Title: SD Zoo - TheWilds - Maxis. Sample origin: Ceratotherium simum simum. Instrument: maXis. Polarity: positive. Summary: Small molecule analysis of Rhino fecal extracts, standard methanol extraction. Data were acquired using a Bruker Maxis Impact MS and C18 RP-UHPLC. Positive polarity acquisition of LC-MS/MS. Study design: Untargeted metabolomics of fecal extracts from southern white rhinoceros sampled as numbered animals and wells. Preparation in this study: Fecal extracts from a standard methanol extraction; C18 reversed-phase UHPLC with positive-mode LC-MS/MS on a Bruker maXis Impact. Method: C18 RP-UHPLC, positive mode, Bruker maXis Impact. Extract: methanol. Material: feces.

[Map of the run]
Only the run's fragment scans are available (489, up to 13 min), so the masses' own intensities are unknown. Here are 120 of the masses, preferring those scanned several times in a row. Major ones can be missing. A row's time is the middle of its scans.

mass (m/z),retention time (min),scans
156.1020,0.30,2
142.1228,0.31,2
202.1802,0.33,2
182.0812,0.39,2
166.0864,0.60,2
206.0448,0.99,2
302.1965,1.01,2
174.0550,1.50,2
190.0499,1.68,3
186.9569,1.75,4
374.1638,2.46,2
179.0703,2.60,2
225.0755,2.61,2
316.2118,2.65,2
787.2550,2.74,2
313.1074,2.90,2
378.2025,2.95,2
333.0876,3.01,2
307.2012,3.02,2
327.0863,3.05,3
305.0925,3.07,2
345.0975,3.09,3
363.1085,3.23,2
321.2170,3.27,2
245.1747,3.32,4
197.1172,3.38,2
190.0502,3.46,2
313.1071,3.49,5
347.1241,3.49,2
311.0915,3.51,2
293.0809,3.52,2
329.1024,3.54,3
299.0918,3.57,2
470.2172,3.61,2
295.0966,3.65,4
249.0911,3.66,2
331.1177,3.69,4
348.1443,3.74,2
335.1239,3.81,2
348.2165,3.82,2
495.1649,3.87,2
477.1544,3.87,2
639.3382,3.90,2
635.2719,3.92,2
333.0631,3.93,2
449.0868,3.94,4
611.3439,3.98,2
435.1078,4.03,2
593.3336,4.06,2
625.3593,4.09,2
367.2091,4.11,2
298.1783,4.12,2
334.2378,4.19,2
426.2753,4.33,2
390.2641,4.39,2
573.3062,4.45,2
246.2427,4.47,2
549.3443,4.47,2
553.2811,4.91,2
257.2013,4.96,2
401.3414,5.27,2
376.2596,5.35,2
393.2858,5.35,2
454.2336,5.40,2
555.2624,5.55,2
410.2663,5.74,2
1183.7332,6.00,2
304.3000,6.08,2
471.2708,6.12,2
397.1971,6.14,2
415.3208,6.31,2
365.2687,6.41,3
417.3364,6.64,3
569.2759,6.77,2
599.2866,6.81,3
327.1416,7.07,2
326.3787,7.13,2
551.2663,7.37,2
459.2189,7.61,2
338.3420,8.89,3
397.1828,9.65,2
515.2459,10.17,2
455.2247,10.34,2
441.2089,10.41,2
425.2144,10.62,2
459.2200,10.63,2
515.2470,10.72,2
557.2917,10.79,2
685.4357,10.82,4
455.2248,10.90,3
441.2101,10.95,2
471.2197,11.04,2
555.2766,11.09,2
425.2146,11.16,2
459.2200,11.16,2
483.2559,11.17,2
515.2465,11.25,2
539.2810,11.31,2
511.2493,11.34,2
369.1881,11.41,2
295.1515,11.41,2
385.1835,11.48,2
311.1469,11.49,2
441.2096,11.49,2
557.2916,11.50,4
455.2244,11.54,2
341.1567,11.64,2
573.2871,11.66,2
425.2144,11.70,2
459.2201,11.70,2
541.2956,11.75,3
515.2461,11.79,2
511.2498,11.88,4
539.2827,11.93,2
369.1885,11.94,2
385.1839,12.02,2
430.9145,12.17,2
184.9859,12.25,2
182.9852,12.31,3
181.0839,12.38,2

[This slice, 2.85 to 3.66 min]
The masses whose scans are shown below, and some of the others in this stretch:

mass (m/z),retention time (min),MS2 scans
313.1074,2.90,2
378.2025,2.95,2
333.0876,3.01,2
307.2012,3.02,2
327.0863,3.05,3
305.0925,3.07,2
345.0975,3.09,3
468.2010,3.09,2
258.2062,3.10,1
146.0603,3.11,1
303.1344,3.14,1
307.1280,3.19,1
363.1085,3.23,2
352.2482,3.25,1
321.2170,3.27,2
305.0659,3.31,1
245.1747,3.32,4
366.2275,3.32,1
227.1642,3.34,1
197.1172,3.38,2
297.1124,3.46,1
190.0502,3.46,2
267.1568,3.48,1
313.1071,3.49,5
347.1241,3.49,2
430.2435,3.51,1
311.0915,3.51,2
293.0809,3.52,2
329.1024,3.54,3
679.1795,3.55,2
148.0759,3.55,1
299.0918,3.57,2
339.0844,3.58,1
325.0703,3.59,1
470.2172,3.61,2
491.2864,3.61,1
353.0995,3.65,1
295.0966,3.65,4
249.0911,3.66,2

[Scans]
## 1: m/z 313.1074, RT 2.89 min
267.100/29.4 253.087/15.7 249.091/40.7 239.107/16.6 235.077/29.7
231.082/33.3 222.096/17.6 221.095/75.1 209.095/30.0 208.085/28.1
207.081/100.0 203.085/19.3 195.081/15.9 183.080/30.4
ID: C18H17O5+; most likely C18H16O5 as [M+H]+. No structure assigned. Estimated probability 0.84.
Fragment ions: 253.087: C16H13O3+ (loss of C2H4O2); 249.091: C17H13O2+ (loss of CH2O2 + H2O); 239.107: C16H15O2+ (loss of C2H2O3); 231.082: C17H11O+; 207.081: C15H11O+ (loss of C3H6O4); 203.085: C16H11+ (loss of C2H6O5); 195.081: C14H11O+ (loss of C4H6O4); 183.080: C13H11O+ (loss of C5H6O4)

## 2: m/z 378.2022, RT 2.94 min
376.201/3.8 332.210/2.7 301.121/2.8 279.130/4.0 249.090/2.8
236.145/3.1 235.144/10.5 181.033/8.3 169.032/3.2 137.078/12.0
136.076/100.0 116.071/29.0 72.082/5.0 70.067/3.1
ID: [M+H]+ of C19H27N3O5; a weak lead is Tyr-Val-Pro, CC(C)C(NC(=O)C(N)Cc1ccc(O)cc1)C(=O)N1CCCC1C(=O)O or something close to it. Estimated probability 0.52. Likely class: Carboxylic acids and derivatives. A better scan would help confirm this.
Fragment ions: 235.144: C13H19N2O2+ (loss of C6H9NO3); 136.076: C8H10NO+; 116.071: C5H10NO2+

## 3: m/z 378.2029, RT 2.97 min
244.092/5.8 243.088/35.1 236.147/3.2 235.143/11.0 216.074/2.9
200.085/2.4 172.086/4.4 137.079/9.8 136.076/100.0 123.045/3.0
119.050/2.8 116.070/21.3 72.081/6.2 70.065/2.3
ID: [M+H]+ of C19H27N3O5; a weak lead is Tyr-Val-Pro, CC(C)C(NC(=O)C(N)Cc1ccc(O)cc1)C(=O)N1CCCC1C(=O)O or something close to it. Estimated probability 0.56. Likely class: Carboxylic acids and derivatives.
Fragment ions: 243.088: C14H13NO3+•; 136.076: C8H10NO+; 116.070: C5H10NO2+; 72.081: C4H10N+

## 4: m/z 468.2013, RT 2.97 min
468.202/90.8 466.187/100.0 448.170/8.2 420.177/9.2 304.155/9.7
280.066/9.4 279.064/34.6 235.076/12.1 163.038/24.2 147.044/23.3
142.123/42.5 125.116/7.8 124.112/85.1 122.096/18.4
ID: Small ions: 142.123 C8H16NO+, 124.112 C8H14N+. No confident formula. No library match.

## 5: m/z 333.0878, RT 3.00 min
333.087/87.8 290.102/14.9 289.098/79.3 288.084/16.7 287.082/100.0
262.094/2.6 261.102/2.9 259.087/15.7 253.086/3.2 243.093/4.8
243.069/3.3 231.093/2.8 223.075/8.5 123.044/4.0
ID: C19H13N2O4+; most likely C19H12N2O4 as [M+H]+. No structure assigned. Estimated probability 0.84.
Candidates for C19H12N2O4 [M+H]+, with the chance of each: 13% O=C(O)C1=C2C(O)=Nc3cccc(c32)C2(C1)C(O)=Nc1ccccc12; 7% O=C(O)c1c2[nH]c3ccc(O)cc3c2cc2[nH]c3ccc(O)cc3c12; 80% none of these
Fragment ions: 333.087: C19H13N2O4+ precursor; 289.098: C18H13N2O2+ (loss of CO2); 287.082: C18H11N2O2+ (loss of CH2O2); 259.087: C17H11N2O+ (loss of C2H2O3); 243.093: C17H11N2+ (loss of C2H2O4); 223.075: C15H11O2+ (loss of C4H2N2O2)

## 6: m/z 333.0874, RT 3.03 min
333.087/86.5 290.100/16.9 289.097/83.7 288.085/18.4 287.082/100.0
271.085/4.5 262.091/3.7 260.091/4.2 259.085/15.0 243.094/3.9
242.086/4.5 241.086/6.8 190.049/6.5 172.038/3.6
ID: C19H13N2O4+; most likely C19H12N2O4 as [M+H]+. No structure assigned. Estimated probability 0.84.
Candidates for C19H12N2O4 [M+H]+, with the chance of each: 13% O=C(O)C1=C2C(O)=Nc3cccc(c32)C2(C1)C(O)=Nc1ccccc12; 7% O=C(O)c1c2[nH]c3ccc(O)cc3c2cc2[nH]c3ccc(O)cc3c12; 80% none of these
Fragment ions: 333.087: C19H13N2O4+ precursor; 289.097: C18H13N2O2+ (loss of CO2); 287.082: C18H11N2O2+ (loss of CH2O2)

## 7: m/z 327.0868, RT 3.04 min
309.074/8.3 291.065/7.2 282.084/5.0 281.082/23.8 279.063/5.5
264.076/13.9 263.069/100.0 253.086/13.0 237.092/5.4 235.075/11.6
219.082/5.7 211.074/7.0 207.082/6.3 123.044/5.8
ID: C18H15O6+; most likely C18H14O6 as [M+H]+. No structure assigned. Estimated probability 0.85.
Fragment ions: 291.065: C18H11O4+ (loss of 2 H2O); 281.082: C17H13O4+ (loss of CH2O2); 263.069: C17H11O3+ (loss of CH2O2 + H2O); 253.086: C16H13O3+ (loss of C2H2O3); 237.092: C16H13O2+ (loss of C2H2O4); 235.075: C16H11O2+ (loss of C2H4O4)

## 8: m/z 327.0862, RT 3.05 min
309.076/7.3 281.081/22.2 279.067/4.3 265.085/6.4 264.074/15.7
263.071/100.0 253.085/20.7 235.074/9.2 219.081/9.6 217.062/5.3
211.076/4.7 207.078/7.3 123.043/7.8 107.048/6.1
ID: The ion is C18H15O6+. A better scan would help confirm this. Estimated probability 0.97.
Fragment ions: 309.076: C18H13O5+ (loss of H2O); 281.081: C17H13O4+ (loss of CH2O2); 279.067: C17H11O4+ (loss of CH4O2); 263.071: C17H11O3+ (loss of CH2O2 + H2O); 253.085: C16H13O3+ (loss of C2H2O3); 219.081: C16H11O+ (loss of C2H4O5); 211.076: C14H11O2+ (loss of C4H4O4); 107.048: C7H7O+

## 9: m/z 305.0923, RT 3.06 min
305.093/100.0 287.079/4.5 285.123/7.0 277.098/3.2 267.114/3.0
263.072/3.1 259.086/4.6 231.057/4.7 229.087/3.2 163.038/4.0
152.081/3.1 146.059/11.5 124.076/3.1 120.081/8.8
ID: Ion formula probably C18H13N2O3+.

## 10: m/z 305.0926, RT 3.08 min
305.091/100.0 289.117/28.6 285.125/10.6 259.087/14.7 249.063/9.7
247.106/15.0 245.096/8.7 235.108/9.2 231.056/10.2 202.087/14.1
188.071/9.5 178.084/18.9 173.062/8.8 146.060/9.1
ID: Neutral losses: CH2O2 to 259.087. No confident formula. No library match.

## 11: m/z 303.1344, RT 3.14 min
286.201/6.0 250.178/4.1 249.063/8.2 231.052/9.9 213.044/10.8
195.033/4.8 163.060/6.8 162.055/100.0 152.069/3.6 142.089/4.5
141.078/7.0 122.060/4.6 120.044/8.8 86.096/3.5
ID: Ion formula probably C16H19N2O4+. Estimated probability 0.69.
Fragment ions: 162.055: C9H8NO2+ (loss of C7H11NO2); 122.060: C7H8NO+ (loss of C9H11NO3); 120.044: C7H6NO+ (loss of C9H13NO3)

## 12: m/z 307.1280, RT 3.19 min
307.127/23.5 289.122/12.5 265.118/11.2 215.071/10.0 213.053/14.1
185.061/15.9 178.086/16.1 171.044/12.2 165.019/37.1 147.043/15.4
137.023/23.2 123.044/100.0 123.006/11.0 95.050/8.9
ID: Ion formula probably C15H19N2O5+. Estimated probability 0.70.
Fragment ions: 307.127: C15H19N2O5+ precursor; 265.118: C13H17N2O4+ (loss of C2H2O); 215.071: C13H11O3+ (loss of C2H8N2O2); 178.086: C10H12NO2+ (loss of C5H7NO3); 171.044: C11H7O2+ (loss of C4H12N2O3); 165.019: C8H5O4+ (loss of C7H14N2O); 147.043: C9H7O2+ (loss of C6H12N2O3); 137.023: C7H5O3+ (loss of C8H14N2O2); 95.050: C6H7O+

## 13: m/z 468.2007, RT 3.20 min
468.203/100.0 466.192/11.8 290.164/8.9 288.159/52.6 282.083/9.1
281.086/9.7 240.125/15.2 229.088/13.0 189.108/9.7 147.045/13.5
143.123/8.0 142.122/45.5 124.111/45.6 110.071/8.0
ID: Small ions: 110.071 C5H8N3+. Often a marker: 110.071 (histidine immonium); isomers are possible. No confident formula. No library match.

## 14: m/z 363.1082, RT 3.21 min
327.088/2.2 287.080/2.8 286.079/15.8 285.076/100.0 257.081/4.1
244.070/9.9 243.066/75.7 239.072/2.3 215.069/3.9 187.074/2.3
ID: C18H19O8+; most likely C18H18O8 as [M+H]+. No structure assigned. Estimated probability 0.86.
Fragment ions: 285.076: C16H13O5+ (loss of C2H6O3); 257.081: C15H13O4+ (loss of C3H6O4); 243.066: C14H11O4+ (loss of C4H8O4)

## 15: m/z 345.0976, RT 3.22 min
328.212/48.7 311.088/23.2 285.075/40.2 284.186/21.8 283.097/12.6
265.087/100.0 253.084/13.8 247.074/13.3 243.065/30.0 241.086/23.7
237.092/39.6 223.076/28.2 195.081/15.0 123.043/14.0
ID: C18H17O7+; most likely C18H16O7 as [M+H]+. No structure assigned. A better scan would help confirm this. Estimated probability 0.88.
Fragment ions: 285.075: C16H13O5+ (loss of C2H4O2); 283.097: C17H15O4+ (loss of CH2O3); 265.087: C17H13O3+ (loss of CH4O4); 243.065: C14H11O4+ (loss of C4H6O3); 241.086: C15H13O3+ (loss of C3H4O4); 237.092: C16H13O2+ (loss of C2H4O5); 223.076: C15H11O2+ (loss of C3H6O5); 195.081: C14H11O+ (loss of C4H6O6)

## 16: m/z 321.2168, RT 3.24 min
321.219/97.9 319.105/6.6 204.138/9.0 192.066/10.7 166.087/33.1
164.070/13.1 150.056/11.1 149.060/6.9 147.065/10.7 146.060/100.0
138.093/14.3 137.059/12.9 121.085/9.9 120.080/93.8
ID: Ion formula probably C18H29N2O3+. Estimated probability 0.57.
Candidates for C18H28N2O3 [M+H]+, with the chance of each: 6% 2-(octylcarbamoylamino)-3-phenylpropanoic acid, CCCCCCCCNC(=O)NC(Cc1ccccc1)C(=O)O; 4% NCCCCCCCCC(=O)NC(Cc1ccccc1)C(=O)O (in silico); 90% none of these
Fragment ions: 321.219: C18H29N2O3+ precursor; 204.138: C13H18NO+ (loss of C5H11NO2); 192.066: C10H10NO3+ (loss of C8H19N); 166.087: C9H12NO2+ (loss of C9H17NO); 164.070: C9H10NO2+ (loss of C9H19NO); 150.056: C8H8NO2+ (loss of C10H21NO); 149.060: C9H9O2+ (loss of C9H20N2O); 146.060: C9H8NO+ (loss of C9H21NO2); 137.059: C8H9O2+ (loss of C10H20N2O); 120.080: C8H10N+

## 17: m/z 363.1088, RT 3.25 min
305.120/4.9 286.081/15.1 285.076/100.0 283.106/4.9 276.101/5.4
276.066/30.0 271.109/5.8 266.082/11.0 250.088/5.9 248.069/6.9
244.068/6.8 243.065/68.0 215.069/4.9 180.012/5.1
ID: C18H19O8+; most likely C18H18O8 as [M+H]+. No structure assigned. A better scan would help confirm this. Estimated probability 0.80.
Fragment ions: 285.076: C16H13O5+ (loss of C2H6O3); 243.065: C14H11O4+ (loss of C4H8O4)

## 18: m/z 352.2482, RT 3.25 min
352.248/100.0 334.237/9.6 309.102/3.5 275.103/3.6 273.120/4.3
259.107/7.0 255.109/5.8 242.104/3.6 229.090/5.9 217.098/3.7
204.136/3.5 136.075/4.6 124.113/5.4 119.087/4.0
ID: Ion formula probably C20H34NO4+.

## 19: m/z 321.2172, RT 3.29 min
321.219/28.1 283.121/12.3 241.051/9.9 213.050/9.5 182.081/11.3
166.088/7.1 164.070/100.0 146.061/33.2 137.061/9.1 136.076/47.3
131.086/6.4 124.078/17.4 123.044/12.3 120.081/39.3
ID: Ion formula probably C18H29N2O3+. Estimated probability 0.54.
Fragment ions: 321.219: C18H29N2O3+ precursor; 182.081: C9H12NO3+ (loss of C9H17N); 164.070: C9H10NO2+ (loss of C9H19NO); 146.061: C9H8NO+ (loss of C9H21NO2); 136.076: C8H10NO+ (loss of C10H19NO2); 131.086: C10H11+ (loss of C8H18N2O3); 120.081: C8H10N+

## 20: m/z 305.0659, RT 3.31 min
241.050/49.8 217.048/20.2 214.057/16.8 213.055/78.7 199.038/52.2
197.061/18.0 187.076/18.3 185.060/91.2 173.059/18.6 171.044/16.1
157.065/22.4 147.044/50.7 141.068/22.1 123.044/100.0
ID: C15H13O7+; most likely C15H12O7 as [M+H]+. No structure assigned. Estimated probability 0.85.
Candidates for C15H12O7 [M+H]+, with the chance of each: 10% Pratenol B, O=C(O)C=C(C(=O)CC(=O)O)C1=Cc2ccc(O)cc2OC1; 90% none of these
Fragment ions: 241.050: C14H9O4+ (loss of CH2O2 + H2O); 213.055: C13H9O3+ (loss of C2H4O4); 199.038: C12H7O3+ (loss of C3H6O4); 197.061: C13H9O2+ (loss of C2H4O5); 187.076: C12H11O2+ (loss of C3H2O5); 185.060: C12H9O2+ (loss of C3H4O5); 173.059: C11H9O2+ (loss of C4H4O5); 171.044: C11H7O2+ (loss of C4H6O5); 157.065: C11H9O+ (loss of C4H4O6); 147.044: C9H7O2+ (loss of C6H6O5)

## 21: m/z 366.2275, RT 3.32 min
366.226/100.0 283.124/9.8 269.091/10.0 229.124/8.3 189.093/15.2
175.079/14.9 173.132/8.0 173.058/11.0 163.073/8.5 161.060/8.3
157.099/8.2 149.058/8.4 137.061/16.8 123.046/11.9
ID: Ion formula probably C20H32NO5+.

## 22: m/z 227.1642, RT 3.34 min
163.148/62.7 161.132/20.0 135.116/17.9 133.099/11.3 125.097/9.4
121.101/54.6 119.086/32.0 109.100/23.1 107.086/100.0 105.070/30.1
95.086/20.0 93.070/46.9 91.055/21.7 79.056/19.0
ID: C13H23O3+; most likely C13H22O3 as [M+H]+. No structure assigned. Estimated probability 0.78.
Fragment ions: 163.148: C12H19+ (loss of CH2O2 + H2O); 161.132: C12H17+; 125.097: C8H13O+ (loss of C5H10O2); 121.101: C9H13+ (loss of C4H10O3); 119.086: C9H11+; 109.100: C8H13+ (loss of C5H10O3); 107.086: C8H11+ (loss of C5H12O3); 105.070: C8H9+; 95.086: C7H11+ (loss of C6H12O3); 93.070: C7H9+ (loss of C6H14O3); 91.055: C7H7+

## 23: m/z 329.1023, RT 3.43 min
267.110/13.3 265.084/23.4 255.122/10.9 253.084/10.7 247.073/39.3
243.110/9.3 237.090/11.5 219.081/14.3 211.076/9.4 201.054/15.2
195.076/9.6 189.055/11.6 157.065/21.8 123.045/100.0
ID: C18H17O6+; most likely C18H16O6 as [M+H]+. No structure assigned. Estimated probability 0.76.
Fragment ions: 219.081: C16H11O+ (loss of C2H6O5); 211.076: C14H11O2+ (loss of C4H6O4); 201.054: C12H9O3+ (loss of C6H8O3); 189.055: C11H9O3+ (loss of C7H8O3); 157.065: C11H9O+ (loss of C7H8O5)

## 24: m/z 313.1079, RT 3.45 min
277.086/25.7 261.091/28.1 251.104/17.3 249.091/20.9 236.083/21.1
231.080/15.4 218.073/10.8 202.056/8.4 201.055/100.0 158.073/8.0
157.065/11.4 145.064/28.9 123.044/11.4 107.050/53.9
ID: C18H17O5+; most likely C18H16O5 as [M+H]+. No structure assigned. Estimated probability 0.76.
Fragment ions: 277.086: C18H13O3+ (loss of 2 H2O); 249.091: C17H13O2+ (loss of CH2O2 + H2O); 236.083: C16H12O2+•; 231.080: C17H11O+; 218.073: C16H10O+•; 201.055: C12H9O3+ (loss of C6H8O2); 157.065: C11H9O+ (loss of C7H8O4); 145.064: C10H9O+ (loss of C8H8O4); 107.050: C7H7O+

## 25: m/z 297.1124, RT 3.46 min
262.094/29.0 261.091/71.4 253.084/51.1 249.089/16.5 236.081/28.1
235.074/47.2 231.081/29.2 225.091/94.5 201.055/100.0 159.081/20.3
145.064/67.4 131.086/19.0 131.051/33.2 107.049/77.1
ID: Neutral losses: 2 H2O to 261.091. Small ions: 131.086 C10H11+. No confident formula. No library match.

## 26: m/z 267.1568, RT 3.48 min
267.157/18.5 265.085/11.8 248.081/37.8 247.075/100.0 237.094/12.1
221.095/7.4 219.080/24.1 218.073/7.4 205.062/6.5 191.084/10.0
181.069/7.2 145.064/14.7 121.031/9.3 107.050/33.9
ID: The ion is C13H24NaO4+. This ion alone may not settle the call. Much of the strong signal is not assigned to this ion.

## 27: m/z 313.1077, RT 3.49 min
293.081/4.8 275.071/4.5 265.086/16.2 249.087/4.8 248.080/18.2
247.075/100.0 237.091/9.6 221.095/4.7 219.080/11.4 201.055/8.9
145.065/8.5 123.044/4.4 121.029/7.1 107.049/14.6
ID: C18H17O5+; most likely C18H16O5 as [M+H]+. No structure assigned. Estimated probability 0.80.
Fragment ions: 265.086: C17H13O3+ (loss of CH4O2); 247.075: C17H11O2+; 237.091: C16H13O2+ (loss of C2H4O3); 221.095: C16H13O+ (loss of C2H4O4); 219.080: C16H11O+ (loss of C2H6O4); 201.055: C12H9O3+ (loss of C6H8O2); 145.065: C10H9O+ (loss of C8H8O4); 121.029: C7H5O2+ (loss of C11H12O3); 107.049: C7H7O+

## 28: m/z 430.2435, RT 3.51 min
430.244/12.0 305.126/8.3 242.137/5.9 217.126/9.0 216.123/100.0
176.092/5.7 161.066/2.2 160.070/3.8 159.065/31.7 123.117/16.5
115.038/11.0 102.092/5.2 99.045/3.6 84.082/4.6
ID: [M+H]+ of C21H35NO8, probably COC(=O)CCC(=O)OCCN1C(C)(C)CC(OC(=O)CCC(=O)OC)CC1(C)C. Estimated probability 0.77.
Candidates for C21H35NO8 [M+H]+, with the chance of each: 77% COC(=O)CCC(=O)OCCN1C(C)(C)CC(OC(=O)CCC(=O)OC)CC1(C)C; 23% none of these
Fragment ions: 430.244: C21H36NO8+ precursor; 216.123: C10H18NO4+; 176.092: C7H14NO4+; 159.065: C7H11O4+ from *CCOC(=O)CCC(=O)OC; 123.117: C9H15+; 102.092: C5H12NO+

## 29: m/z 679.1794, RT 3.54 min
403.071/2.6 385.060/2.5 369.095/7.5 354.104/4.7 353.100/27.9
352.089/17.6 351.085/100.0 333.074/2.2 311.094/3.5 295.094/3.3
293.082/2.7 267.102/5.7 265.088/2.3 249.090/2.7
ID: Elutes with scan 23, and the two masses fit one molecule, C18H16O6, as [M+H]+ there and [2M+Na]+ here. The ion is then C36H32NaO12+.
Fragment ions: 369.095: C18H18NaO7+; 353.100: C18H18NaO6+; 351.085: C18H16NaO6+; 267.102: C17H15O3+

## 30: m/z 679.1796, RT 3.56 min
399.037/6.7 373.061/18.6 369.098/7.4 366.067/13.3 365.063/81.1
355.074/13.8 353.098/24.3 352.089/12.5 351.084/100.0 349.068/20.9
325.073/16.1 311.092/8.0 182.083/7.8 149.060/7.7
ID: Appears at about the same time as scan 23, and together they fit one molecule, C18H16O6, as [M+H]+ there and [2M+Na]+ here. That would make the ion C36H32NaO12+.
Fragment ions: 399.037: C19H11O10+; 369.098: C20H17O7+; 365.063: C18H14NaO7+; 351.084: C18H16NaO6+; 349.068: C18H14NaO6+; 311.092: C18H15O5+; 149.060: C9H9O2+

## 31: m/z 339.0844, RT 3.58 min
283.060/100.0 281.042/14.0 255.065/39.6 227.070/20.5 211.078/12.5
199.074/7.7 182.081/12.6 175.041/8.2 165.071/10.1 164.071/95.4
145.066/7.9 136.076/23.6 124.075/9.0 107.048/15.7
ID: C17H16NaO6+; most likely C17H16O6 as [M+Na]+. No structure assigned. This ion alone may not settle the call. Estimated probability 0.87.
Fragment ions: 283.060: C16H11O5+; 281.042: C14H10NaO5+ (loss of C3H6O); 255.065: C15H11O4+ (loss of C2H5NaO2); 227.070: C14H11O3+ (loss of C3H5NaO3); 199.074: C11H12NaO2+ (loss of C6H4O4); 107.048: C7H7O+

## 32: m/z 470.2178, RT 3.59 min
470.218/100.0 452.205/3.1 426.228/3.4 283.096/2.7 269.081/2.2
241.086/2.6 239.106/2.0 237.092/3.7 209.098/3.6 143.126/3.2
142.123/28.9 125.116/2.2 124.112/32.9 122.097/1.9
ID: C26H32NO7+; most likely C26H31NO7 as [M+H]+. No structure assigned. Estimated probability 0.76.
Fragment ions: 470.218: C26H32NO7+ precursor; 452.205: C26H30NO6+ (loss of H2O); 426.228: C25H32NO5+ (loss of CO2); 283.096: C17H15O4+ (loss of C9H17NO3); 269.081: C16H13O4+; 241.086: C15H13O3+; 237.092: C16H13O2+; 142.123: C8H16NO+; 124.112: C8H14N+; 122.097: C8H12N+

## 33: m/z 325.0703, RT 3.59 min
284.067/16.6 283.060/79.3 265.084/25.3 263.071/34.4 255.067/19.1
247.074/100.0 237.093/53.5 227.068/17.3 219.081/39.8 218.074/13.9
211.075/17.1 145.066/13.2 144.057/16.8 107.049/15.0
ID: Ion formula probably C18H13O6+. This ion alone may not settle the call.

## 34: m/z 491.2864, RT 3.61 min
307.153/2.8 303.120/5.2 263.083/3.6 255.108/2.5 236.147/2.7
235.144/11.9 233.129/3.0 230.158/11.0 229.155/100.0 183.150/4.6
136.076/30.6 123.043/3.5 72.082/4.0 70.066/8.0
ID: C25H39N4O6+; most likely C25H38N4O6 as [M+H]+. No structure assigned. Estimated probability 0.95. Likely class: Carboxylic acids and derivatives.
Candidates for C25H38N4O6 [M+H]+, with the chance of each: 46% tyrosyl-l-valyl-l-prolyl-l-leucine, CC(C)CC(NC(=O)C1CCCN1C(=O)C(NC(=O)C(N)Cc1ccc(O)cc1)C(C)C)C(=O)O; 9% CCC(C)C(NC(=O)C1CCCN1C(=O)C(NC(=O)C(N)Cc1ccc(O)cc1)C(C)C)C(=O)O (in silico); 45% none of these
Fragment ions: 235.144: C13H19N2O2+; 229.155: C11H21N2O3+; 183.150: C10H19N2O+; 136.076: C8H10NO+; 72.082: C4H10N+

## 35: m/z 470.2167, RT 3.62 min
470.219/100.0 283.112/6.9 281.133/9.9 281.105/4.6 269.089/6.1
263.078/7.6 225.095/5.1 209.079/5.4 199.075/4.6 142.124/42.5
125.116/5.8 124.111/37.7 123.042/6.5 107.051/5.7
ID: Ion formula probably C26H32NO7+. A better scan would help confirm this.

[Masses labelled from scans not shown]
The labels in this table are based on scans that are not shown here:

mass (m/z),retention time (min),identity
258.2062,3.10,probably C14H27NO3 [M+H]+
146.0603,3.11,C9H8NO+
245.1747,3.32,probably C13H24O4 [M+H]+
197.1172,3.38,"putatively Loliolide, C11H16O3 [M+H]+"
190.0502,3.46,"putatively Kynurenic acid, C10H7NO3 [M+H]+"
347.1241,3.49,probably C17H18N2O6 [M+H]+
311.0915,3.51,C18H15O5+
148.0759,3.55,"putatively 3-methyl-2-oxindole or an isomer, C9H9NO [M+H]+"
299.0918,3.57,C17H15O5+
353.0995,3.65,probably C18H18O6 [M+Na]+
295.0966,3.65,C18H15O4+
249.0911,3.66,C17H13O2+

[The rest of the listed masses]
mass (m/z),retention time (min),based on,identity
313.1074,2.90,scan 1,probably C18H16O5 [M+H]+
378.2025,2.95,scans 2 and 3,"tentatively Tyr-Val-Pro or an isomer, C19H27N3O5 [M+H]+"
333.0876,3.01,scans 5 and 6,probably C19H12N2O4 [M+H]+
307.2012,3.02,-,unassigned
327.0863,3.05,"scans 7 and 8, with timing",probably [M+H-H2O]+ of the molecule that gives 345.0975 (C18H16O7)
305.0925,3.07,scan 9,tentatively C18H13N2O3+
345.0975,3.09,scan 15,probably C18H16O7 [M+H]+
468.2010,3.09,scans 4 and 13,unassigned
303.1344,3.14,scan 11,tentatively C16H19N2O4+
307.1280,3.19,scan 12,tentatively C15H19N2O5+
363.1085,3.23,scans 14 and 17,probably C18H18O8 [M+H]+
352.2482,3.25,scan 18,tentatively C20H34NO4+
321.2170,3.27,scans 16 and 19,tentatively C18H29N2O3+
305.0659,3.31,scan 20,probably C15H12O7 [M+H]+
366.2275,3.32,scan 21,tentatively C20H32NO5+
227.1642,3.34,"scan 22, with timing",probably [M+H-H2O]+ of the molecule that gives 245.1747 (C13H24O4)
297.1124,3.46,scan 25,unassigned
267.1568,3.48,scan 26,probably C13H24NaO4+ (the spectrum may be mixed)
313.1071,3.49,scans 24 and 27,probably C18H16O5 [M+H]+
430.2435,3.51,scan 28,"likely COC(=O)CCC(=O)OCCN1C(C)(C)CC(OC(=O)CCC(=O)OC)CC1(C)C, C21H35NO8 [M+H]+, usually a lab contaminant"
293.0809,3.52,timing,probably [M+H-2H2O]+ of the molecule that gives 329.1024 (C18H16O6)
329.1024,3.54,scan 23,probably C18H16O6 [M+H]+
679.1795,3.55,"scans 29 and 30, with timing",probably [2M+Na]+ of the molecule that gives 329.1024 (C18H16O6)
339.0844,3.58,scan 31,probably C17H16O6 [M+Na]+
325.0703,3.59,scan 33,tentatively C18H13O6+
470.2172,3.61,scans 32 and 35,probably C26H31NO7 [M+H]+
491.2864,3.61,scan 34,probably C25H38N4O6 [M+H]+

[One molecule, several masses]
- At 3.09 min, 2 masses probably come from one molecule, C18H16O7: 345.0975 [M+H]+ and 327.0863 [M+H-H2O]+.
- At 3.32 min, 2 masses probably come from one molecule, C13H24O4: 245.1747 [M+H]+ and 227.1642 [M+H-H2O]+.
- At 3.54 min, 3 masses probably come from one molecule, C18H16O6: 329.1024 [M+H]+, 293.0809 [M+H-2H2O]+ and 679.1795 [2M+Na]+.